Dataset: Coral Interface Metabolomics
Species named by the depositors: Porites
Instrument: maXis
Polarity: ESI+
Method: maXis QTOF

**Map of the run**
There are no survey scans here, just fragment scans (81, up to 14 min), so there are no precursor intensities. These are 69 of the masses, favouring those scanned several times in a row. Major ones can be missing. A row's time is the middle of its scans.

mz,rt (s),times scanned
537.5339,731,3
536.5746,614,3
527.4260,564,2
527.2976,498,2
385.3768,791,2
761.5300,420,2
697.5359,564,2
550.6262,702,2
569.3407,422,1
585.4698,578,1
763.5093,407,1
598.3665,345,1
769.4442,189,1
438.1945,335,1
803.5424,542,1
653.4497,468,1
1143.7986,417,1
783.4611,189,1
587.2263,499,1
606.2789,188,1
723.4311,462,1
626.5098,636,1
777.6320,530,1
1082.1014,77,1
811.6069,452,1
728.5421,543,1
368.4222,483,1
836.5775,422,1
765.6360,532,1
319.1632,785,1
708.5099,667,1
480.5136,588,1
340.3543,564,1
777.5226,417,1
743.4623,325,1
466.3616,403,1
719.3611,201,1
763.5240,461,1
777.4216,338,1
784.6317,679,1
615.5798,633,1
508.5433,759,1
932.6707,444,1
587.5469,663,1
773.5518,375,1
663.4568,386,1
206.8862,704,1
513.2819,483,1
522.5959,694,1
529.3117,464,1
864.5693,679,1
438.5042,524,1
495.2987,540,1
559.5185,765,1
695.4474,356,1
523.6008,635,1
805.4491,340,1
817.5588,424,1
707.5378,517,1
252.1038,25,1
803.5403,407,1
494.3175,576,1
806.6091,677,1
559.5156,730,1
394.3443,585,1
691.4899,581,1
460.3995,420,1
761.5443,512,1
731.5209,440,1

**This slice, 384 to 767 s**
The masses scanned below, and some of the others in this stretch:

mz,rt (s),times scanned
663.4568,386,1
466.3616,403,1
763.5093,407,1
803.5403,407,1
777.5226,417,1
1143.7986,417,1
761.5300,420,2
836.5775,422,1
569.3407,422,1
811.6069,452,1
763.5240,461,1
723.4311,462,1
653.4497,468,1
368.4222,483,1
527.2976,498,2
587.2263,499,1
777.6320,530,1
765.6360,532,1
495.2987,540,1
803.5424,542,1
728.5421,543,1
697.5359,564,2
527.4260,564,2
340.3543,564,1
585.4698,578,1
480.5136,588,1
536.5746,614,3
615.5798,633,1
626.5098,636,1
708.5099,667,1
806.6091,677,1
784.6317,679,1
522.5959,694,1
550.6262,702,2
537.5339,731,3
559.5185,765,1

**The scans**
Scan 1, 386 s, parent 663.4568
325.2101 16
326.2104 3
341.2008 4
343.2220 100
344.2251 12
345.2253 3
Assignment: Tentative composition C40H64NaO6+. A better scan would help confirm this.

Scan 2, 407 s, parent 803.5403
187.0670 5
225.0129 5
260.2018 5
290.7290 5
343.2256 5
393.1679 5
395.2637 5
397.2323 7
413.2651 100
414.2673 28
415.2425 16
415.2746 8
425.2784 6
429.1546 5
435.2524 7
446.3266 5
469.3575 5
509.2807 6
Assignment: Assigned ions: 415.2425 C32H31+, 413.2651 C24H38NaO4+. The ion is C48H76NaO8+.

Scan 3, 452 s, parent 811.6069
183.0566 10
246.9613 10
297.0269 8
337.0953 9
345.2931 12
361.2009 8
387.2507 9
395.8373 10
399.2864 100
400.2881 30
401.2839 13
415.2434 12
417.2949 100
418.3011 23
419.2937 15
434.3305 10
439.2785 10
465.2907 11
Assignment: The ion is C48H84NaO8+. A better scan would help confirm this.

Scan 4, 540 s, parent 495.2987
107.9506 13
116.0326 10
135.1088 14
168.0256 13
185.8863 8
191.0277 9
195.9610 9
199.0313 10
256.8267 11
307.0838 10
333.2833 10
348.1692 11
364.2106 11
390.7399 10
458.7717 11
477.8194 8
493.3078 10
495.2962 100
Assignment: Tentative composition C31H40N2NaO2+. This ion alone may not settle the call.

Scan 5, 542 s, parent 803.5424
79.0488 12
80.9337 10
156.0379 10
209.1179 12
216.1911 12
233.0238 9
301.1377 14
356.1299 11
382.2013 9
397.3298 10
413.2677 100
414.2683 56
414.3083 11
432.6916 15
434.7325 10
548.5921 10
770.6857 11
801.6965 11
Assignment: Tentative composition C48H76NaO8+. Much of the strong signal is not assigned to this ion.

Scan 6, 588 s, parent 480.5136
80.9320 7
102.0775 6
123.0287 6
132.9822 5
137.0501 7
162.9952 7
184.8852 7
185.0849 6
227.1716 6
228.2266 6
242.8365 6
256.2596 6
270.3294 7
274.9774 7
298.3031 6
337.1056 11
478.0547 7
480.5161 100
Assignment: Tentative composition C32H66NO+. A better scan would help confirm this.

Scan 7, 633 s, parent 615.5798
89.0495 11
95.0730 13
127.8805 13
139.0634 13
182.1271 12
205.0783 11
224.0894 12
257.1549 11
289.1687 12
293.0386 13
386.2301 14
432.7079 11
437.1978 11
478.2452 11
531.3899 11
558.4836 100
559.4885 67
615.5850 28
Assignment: Tentative composition C38H76N2NaO2+. This ion alone may not settle the call. Much of the strong signal is not assigned to this ion.

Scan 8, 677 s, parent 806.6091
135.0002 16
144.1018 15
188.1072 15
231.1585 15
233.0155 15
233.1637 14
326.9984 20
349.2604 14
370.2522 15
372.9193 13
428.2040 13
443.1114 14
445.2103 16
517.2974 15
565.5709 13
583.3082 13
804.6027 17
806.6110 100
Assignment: Tentative composition C45H85NNaO9+. This ion alone may not settle the call.

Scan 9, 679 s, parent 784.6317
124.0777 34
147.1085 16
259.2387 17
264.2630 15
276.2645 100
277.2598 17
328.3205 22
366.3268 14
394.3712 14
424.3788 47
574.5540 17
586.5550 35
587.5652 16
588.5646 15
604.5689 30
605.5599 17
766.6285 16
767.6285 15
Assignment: Losses from the precursor: C6H12O6 to 604.5689. Tentative composition C45H86NO9+. A better scan would help confirm this.

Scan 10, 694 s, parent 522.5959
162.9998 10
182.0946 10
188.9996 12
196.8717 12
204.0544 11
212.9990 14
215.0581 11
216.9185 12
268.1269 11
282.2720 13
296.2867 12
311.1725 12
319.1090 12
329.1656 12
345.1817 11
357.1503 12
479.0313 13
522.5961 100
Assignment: Tentative composition C36H76N+. A better scan would help confirm this. Much of the strong signal is not assigned to this ion.

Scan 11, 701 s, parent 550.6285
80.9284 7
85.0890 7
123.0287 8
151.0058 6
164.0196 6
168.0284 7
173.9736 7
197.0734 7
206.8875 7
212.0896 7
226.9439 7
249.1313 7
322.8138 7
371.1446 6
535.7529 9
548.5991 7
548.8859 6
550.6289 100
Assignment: Tentative composition C38H80N+.

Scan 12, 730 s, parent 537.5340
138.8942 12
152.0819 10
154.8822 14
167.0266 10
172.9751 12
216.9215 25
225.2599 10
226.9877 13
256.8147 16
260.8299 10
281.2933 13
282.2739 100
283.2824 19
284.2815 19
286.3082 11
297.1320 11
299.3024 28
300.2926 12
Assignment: Tentative composition C34H69N2O2+. A better scan would help confirm this. Much of the strong signal is not assigned to this ion.

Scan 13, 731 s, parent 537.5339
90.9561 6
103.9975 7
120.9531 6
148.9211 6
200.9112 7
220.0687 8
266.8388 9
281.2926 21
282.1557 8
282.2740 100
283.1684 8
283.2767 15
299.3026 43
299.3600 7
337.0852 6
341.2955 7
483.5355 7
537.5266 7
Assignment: Tentative composition C34H69N2O2+. Much of the strong signal is not assigned to this ion.

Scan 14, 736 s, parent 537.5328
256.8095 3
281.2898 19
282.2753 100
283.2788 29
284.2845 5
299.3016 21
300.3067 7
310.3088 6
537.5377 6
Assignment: Tentative composition C34H69N2O2+. A better scan would help confirm this. Much of the strong signal is not assigned to this ion.

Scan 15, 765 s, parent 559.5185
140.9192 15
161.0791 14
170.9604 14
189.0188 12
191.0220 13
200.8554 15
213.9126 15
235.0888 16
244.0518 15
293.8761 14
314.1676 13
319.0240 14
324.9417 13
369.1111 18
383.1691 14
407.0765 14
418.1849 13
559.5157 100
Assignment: Tentative composition C34H68N2NaO2+. This ion alone may not settle the call. Much of the strong signal is not assigned to this ion.

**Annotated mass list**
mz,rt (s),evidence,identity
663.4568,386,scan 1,tentatively C40H64NaO6+
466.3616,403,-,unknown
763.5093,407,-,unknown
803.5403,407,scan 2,C48H76NaO8+
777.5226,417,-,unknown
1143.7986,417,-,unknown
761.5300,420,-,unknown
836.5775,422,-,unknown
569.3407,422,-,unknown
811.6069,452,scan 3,probably C48H84NaO8+
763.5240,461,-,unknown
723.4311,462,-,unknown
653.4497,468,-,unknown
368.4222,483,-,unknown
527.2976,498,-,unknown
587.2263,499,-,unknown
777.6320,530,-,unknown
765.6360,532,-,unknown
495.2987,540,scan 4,tentatively C31H40N2NaO2+
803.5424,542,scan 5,tentatively C48H76NaO8+ (the spectrum may be mixed)
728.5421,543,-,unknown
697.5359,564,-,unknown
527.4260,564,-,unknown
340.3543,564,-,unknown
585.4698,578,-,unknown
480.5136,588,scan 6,tentatively C32H66NO+
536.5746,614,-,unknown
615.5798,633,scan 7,tentatively C38H76N2NaO2+ (the spectrum may be mixed)
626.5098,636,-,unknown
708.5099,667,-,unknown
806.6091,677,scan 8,tentatively C45H85NNaO9+
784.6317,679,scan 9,tentatively C45H86NO9+
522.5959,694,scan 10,tentatively C36H76N+ (the spectrum may be mixed)
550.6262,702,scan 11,tentatively C38H80N+
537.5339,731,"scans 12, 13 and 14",tentatively C34H69N2O2+ (the spectrum may be mixed)
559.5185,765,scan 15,tentatively C34H68N2NaO2+ (the spectrum may be mixed)